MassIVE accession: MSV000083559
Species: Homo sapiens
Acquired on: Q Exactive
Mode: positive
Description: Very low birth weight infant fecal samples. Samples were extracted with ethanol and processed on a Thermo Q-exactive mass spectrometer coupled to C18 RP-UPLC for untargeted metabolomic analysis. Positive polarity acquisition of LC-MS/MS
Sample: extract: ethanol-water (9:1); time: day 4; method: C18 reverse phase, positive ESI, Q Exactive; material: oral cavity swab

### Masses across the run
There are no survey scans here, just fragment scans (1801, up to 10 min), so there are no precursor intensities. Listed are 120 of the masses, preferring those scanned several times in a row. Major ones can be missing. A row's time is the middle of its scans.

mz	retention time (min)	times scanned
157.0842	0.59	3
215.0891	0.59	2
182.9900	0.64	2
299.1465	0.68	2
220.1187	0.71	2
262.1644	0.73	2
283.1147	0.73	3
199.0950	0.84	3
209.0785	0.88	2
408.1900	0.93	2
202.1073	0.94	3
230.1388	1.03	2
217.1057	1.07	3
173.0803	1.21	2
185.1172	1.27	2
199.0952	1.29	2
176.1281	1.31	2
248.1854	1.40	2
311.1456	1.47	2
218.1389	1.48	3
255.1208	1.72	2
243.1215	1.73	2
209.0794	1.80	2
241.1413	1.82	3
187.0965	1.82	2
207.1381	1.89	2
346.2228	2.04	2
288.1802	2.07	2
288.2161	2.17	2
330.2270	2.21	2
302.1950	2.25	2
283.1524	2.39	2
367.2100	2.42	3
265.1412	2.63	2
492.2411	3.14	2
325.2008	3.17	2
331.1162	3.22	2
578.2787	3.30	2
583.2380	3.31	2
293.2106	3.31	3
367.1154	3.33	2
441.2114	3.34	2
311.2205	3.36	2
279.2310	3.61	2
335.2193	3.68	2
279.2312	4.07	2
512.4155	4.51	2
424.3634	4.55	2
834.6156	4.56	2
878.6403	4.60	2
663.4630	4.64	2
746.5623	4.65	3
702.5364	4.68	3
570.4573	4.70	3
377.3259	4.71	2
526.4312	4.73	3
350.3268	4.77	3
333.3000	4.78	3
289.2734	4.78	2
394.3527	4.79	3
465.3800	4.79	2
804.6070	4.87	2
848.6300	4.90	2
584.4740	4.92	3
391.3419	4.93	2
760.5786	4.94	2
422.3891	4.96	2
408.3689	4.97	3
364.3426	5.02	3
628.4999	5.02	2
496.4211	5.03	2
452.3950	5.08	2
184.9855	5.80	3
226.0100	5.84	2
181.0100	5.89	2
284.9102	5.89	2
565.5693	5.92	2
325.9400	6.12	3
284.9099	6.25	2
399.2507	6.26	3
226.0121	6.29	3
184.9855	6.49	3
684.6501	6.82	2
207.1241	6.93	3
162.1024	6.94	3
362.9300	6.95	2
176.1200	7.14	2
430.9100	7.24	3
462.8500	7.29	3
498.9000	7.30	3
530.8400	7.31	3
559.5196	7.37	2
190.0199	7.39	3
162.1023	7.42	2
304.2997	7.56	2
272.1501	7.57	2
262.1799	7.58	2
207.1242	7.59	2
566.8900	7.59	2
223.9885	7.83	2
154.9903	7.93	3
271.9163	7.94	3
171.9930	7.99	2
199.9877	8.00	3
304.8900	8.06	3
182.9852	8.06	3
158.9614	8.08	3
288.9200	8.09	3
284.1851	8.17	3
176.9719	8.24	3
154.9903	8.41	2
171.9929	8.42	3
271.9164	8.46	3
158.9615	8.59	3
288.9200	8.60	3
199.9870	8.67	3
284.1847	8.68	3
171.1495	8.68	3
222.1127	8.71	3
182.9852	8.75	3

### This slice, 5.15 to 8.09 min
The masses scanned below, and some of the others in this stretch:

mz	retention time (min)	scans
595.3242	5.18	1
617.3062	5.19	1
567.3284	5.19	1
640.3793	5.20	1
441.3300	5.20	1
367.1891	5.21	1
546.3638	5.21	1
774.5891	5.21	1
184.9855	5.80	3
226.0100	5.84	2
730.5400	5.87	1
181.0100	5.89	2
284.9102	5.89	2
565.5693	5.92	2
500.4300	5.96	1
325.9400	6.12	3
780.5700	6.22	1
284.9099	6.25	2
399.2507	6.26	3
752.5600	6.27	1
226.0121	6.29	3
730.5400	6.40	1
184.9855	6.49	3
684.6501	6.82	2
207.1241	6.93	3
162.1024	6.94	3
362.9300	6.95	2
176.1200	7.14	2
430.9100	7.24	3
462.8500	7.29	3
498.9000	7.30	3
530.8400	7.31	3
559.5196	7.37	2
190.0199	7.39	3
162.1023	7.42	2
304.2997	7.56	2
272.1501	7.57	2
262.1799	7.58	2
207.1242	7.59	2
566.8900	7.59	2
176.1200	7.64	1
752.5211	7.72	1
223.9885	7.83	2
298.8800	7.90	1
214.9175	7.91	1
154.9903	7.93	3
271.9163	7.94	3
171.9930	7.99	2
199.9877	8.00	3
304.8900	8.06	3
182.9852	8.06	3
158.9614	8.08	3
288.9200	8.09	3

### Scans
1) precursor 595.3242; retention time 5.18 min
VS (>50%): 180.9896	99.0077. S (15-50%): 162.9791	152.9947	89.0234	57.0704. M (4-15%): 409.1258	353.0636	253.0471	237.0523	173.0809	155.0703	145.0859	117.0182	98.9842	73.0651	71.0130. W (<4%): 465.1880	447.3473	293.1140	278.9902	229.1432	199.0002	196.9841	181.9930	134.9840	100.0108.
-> Best ion formula, uncertain: C28H52O11P+. (p = 0.65).
Assigned peaks:
57.0704 = C4H9+
71.0130 = C3H3O2+
73.0651 = C4H9O+
89.0234 = C3H5O3+
98.9842 = H4O4P+
99.0077 = C4H3O3+
117.0182 = C4H5O4+
145.0859 = C7H13O3+
152.9947 = C3H6O5P+
155.0703 = C8H11O3+
162.9791 = C4H4O5P+
173.0809 = C8H13O4+
180.9896 = C4H6O6P+
237.0523 = C8H14O6P+
253.0471 = C8H14O7P+
353.0636 = C12H18O10P+
409.1258 = C16H26O10P+

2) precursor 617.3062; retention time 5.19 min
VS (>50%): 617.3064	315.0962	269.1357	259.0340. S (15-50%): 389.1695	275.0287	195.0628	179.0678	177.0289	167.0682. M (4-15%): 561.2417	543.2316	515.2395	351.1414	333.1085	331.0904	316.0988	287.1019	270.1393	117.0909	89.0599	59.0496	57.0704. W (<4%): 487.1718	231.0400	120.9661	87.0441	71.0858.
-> Fragments with one fitting formula: 89.0599 C4H9O2+, 87.0441 C4H7O2+, 71.0858 C5H11+, 59.0496 C3H7O+, 57.0704 C4H9+.

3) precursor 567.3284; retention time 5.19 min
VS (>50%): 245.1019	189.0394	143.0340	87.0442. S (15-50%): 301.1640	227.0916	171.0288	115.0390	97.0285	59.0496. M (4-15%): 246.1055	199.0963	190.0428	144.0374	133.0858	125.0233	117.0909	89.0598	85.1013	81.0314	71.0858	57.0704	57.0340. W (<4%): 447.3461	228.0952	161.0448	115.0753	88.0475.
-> Fragments with one fitting formula: 125.0233 C6H5O3+, 115.0390 C5H7O3+, 97.0285 C5H5O2+, 89.0598 C4H9O2+, 87.0442 C4H7O2+, 71.0858 C5H11+, 59.0496 C3H7O+, 57.0704 C4H9+, 57.0340 C3H5O+. Candidate ion formulas, none certain: C29H47N2O9+ 0.32; C32H48NaO7+ 0.16.

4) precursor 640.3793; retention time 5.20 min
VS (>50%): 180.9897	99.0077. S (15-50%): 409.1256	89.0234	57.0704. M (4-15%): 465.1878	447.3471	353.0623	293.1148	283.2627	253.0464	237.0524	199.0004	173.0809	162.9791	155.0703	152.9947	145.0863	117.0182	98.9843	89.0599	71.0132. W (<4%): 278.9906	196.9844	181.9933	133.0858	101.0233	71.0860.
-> Fragments with one fitting formula: 155.0703 C8H11O3+, 145.0863 C7H13O3+, 99.0077 C4H3O3+, 89.0599 C4H9O2+, 89.0234 C3H5O3+, 71.0132 C3H3O2+, 57.0704 C4H9+.

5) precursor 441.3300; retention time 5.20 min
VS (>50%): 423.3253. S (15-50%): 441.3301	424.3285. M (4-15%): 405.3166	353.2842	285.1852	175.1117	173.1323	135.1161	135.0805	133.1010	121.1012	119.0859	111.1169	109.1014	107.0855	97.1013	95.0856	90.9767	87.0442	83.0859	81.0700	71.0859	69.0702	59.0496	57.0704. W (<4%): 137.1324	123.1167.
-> Fragments with one fitting formula: 135.0805 C9H11O+, 133.1010 C10H13+, 121.1012 C9H13+, 119.0859 C9H11+, 111.1169 C8H15+, 109.1014 C8H13+, 107.0855 C8H11+, 95.0856 C7H11+, 87.0442 C4H7O2+, 83.0859 C6H11+, 81.0700 C6H9+, 71.0859 C5H11+, 69.0702 C5H9+, 57.0704 C4H9+.

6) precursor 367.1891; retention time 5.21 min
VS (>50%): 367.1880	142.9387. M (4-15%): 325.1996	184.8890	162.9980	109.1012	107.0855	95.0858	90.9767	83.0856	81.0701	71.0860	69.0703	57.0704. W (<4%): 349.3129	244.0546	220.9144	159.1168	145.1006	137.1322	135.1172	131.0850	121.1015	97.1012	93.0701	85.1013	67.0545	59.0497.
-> Fragments with one fitting formula: 109.1012 C8H13+, 95.0858 C7H11+, 83.0856 C6H11+, 81.0701 C6H9+, 71.0860 C5H11+, 69.0703 C5H9+, 57.0704 C4H9+. Candidate ion formulas, none certain: C17H36O2PS2+ 0.09.

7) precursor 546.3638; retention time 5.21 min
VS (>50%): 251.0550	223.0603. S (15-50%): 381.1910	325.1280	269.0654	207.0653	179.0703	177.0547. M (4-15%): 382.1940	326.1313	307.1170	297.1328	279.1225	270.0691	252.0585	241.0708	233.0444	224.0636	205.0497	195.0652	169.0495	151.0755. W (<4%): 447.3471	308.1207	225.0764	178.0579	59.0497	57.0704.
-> Ion C28H52NO9+, likely [M+NH4]+ of C28H48O9; structure open. (p = 0.88).
Assigned peaks:
151.0755 = C9H11O2+
169.0495 = C8H9O4+
177.0547 = C10H9O3+
179.0703 = C10H11O3+
195.0652 = C10H11O4+
205.0497 = C11H9O4+
207.0653 = C11H11O4+
223.0603 = C11H11O5+
233.0444 = C12H9O5+
241.0708 = C11H13O6+
251.0550 = C12H11O6+
269.0654 = C12H13O7+
279.1225 = C15H19O5+
297.1328 = C15H21O6+

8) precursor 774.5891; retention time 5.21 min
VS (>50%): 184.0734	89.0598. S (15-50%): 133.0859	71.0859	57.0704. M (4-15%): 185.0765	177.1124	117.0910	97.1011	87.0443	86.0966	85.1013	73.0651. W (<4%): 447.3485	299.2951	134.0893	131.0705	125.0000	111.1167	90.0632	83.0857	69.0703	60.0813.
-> Fragments with one fitting formula: 133.0859 C6H13O3+, 117.0910 C6H13O2+, 89.0598 C4H9O2+, 87.0443 C4H7O2+, 86.0966 C5H12N+, 85.1013 C6H13+, 73.0651 C4H9O+, 71.0859 C5H11+, 57.0704 C4H9+. Commonly read as 133.0859 (polyethylene glycol unit), 89.0598 (polyethylene glycol unit), though other structures fit.

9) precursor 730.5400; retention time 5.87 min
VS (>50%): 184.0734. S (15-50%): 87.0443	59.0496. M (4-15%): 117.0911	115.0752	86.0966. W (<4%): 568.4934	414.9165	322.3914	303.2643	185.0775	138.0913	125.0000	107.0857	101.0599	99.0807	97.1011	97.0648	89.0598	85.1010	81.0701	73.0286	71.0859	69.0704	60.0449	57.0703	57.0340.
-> phosphatidylcholine; PC 32:2; C40H76NO8P; [M+H]+.
Assigned peaks:
59.0496 = C3H7O+
86.0966 = C5H12N+
87.0443 = C4H7O2+
115.0752 = C6H11O2+
117.0911 = C6H13O2+
184.0734 = C5H15NO4P+

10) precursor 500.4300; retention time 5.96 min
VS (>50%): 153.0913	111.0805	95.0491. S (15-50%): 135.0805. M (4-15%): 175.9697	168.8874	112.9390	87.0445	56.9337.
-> Formula only (level 4): ion C29H58NO5+; adduct uncertain.
Assigned peaks:
87.0445 = C4H7O2+
95.0491 = C6H7O+
111.0805 = C7H11O+
135.0805 = C9H11O+
153.0913 = C9H13O2+

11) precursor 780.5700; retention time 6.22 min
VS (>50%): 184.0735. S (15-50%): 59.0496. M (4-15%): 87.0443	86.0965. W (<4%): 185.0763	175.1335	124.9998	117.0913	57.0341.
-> Fragments with one fitting formula: 87.0443 C4H7O2+, 86.0965 C5H12N+, 59.0496 C3H7O+.

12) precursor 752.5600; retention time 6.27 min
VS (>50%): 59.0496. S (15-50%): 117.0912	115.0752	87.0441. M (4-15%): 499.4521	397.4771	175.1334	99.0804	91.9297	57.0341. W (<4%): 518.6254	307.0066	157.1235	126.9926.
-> Fragments with one fitting formula: 117.0912 C6H13O2+, 99.0804 C6H11O+, 87.0441 C4H7O2+, 59.0496 C3H7O+, 57.0341 C3H5O+. Candidate ion formulas, none certain: C50H74NO4+ 0.40.

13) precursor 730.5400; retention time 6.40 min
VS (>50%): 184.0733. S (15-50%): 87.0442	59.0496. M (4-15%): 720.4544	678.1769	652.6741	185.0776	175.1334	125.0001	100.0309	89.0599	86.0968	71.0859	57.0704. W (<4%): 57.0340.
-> Fragments are those of a phosphatidylcholine. Mass fits PC 32:2, C40H76NO8P, as [M+H]+.
Assigned peaks:
57.0704 = C4H9+
59.0496 = C3H7O+
71.0859 = C5H11+
86.0968 = C5H12N+
87.0442 = C4H7O2+
125.0001 = C2H6O4P+
175.1334 = C9H19O3+
184.0733 = C5H15NO4P+

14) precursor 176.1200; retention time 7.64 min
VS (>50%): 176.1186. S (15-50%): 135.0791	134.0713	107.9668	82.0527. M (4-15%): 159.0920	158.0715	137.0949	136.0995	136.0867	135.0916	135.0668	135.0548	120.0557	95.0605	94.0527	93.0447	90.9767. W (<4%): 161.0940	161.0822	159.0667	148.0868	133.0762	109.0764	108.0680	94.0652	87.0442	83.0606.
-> The ion is C10H14N3+. (p = 0.91).
Assigned peaks:
83.0606 = C4H7N2+
93.0447 = C5H5N2+
94.0527 = C5H6N2+•
94.0652 = C6H8N+
95.0605 = C5H7N2+
109.0764 = C6H9N2+
120.0557 = C6H6N3+
133.0762 = C8H9N2+
134.0713 = C7H8N3+
135.0791 = C7H9N3+•
135.0916 = C8H11N2+
136.0867 = C7H10N3+
136.0995 = C8H12N2+•
137.0949 = C7H11N3+•
148.0868 = C8H10N3+
159.0920 = C10H11N2+
176.1186 = C10H14N3+ precursor

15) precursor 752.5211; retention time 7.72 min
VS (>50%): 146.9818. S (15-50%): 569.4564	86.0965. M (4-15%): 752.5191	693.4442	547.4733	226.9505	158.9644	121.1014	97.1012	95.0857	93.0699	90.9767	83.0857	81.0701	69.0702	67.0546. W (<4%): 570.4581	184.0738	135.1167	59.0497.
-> Likely the lipid PC 32:2 (C40H76NO8P, [M+Na]+). (p = 0.72).
Assigned peaks:
67.0546 = C5H7+
69.0702 = C5H9+
81.0701 = C6H9+
83.0857 = C6H11+
86.0965 = C5H12N+
93.0699 = C7H9+
95.0857 = C7H11+
97.1012 = C7H13+
121.1014 = C9H13+
146.9818 = C2H5NaO4P+
547.4733 = C35H63O4+
693.4442 = C37H67NaO8P+
752.5191 = C40H76NNaO8P+ precursor

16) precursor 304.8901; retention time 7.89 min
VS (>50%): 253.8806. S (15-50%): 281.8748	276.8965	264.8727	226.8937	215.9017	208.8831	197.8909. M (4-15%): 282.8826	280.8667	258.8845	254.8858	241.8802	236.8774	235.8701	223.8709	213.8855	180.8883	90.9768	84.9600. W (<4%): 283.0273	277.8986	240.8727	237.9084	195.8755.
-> Reads as inorganic or metal-containing ion. (p = 0.80)

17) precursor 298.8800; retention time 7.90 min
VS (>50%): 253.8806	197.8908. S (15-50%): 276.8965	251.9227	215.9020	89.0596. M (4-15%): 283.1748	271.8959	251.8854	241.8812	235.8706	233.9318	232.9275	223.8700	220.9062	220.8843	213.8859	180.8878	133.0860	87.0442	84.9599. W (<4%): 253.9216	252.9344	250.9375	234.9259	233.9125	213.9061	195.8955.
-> Reads as inorganic or metal-containing ion. (p = 0.80)

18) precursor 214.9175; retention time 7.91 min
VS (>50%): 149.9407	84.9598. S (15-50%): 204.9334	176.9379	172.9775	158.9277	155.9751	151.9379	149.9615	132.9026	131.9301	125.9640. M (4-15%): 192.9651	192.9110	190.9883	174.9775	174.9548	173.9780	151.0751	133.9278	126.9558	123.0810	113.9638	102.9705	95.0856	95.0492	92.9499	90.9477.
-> Reads as inorganic or metal-containing ion. (p = 0.80)

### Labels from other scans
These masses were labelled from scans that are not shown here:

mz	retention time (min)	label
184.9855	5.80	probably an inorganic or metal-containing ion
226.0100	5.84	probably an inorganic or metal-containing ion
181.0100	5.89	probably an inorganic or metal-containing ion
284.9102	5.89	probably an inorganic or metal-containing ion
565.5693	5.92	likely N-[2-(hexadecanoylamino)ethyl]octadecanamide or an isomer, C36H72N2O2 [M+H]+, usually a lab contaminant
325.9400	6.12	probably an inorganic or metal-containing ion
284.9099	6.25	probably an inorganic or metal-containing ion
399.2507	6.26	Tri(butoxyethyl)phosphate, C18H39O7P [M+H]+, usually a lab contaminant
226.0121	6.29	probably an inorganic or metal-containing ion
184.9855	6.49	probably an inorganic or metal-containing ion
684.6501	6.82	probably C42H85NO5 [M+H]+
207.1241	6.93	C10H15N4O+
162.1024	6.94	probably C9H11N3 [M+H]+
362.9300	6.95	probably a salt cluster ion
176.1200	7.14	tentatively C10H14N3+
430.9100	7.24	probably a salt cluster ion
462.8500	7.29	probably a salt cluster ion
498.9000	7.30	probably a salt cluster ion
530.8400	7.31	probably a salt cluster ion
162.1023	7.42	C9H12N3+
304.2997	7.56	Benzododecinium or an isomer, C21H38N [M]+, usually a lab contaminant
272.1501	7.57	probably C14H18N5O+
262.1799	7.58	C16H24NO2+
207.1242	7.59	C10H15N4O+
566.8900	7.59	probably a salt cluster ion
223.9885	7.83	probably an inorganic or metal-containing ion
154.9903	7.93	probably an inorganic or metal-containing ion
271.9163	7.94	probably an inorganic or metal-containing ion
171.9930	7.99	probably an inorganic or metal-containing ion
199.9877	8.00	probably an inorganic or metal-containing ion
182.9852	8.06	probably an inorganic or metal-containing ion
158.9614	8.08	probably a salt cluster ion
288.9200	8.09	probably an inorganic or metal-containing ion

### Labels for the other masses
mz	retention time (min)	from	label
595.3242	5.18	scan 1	tentatively C28H52O11P+
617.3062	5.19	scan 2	unassigned
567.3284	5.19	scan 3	unassigned
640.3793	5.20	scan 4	unassigned
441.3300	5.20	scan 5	unassigned
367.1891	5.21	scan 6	unassigned
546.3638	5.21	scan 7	probably C28H48O9 [M+NH4]+
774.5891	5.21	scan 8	unassigned
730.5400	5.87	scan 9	PC 32:2, C40H76NO8P [M+H]+
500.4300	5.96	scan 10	C29H58NO5+
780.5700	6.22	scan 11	unassigned
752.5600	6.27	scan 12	unassigned
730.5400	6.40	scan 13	PC 32:2, C40H76NO8P [M+H]+
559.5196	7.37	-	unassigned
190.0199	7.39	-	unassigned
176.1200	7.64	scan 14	C10H14N3+
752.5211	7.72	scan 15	likely PC 32:2, C40H76NO8P [M+Na]+
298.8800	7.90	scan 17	probably an inorganic or metal-containing ion
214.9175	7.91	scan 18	probably an inorganic or metal-containing ion
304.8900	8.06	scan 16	probably an inorganic or metal-containing ion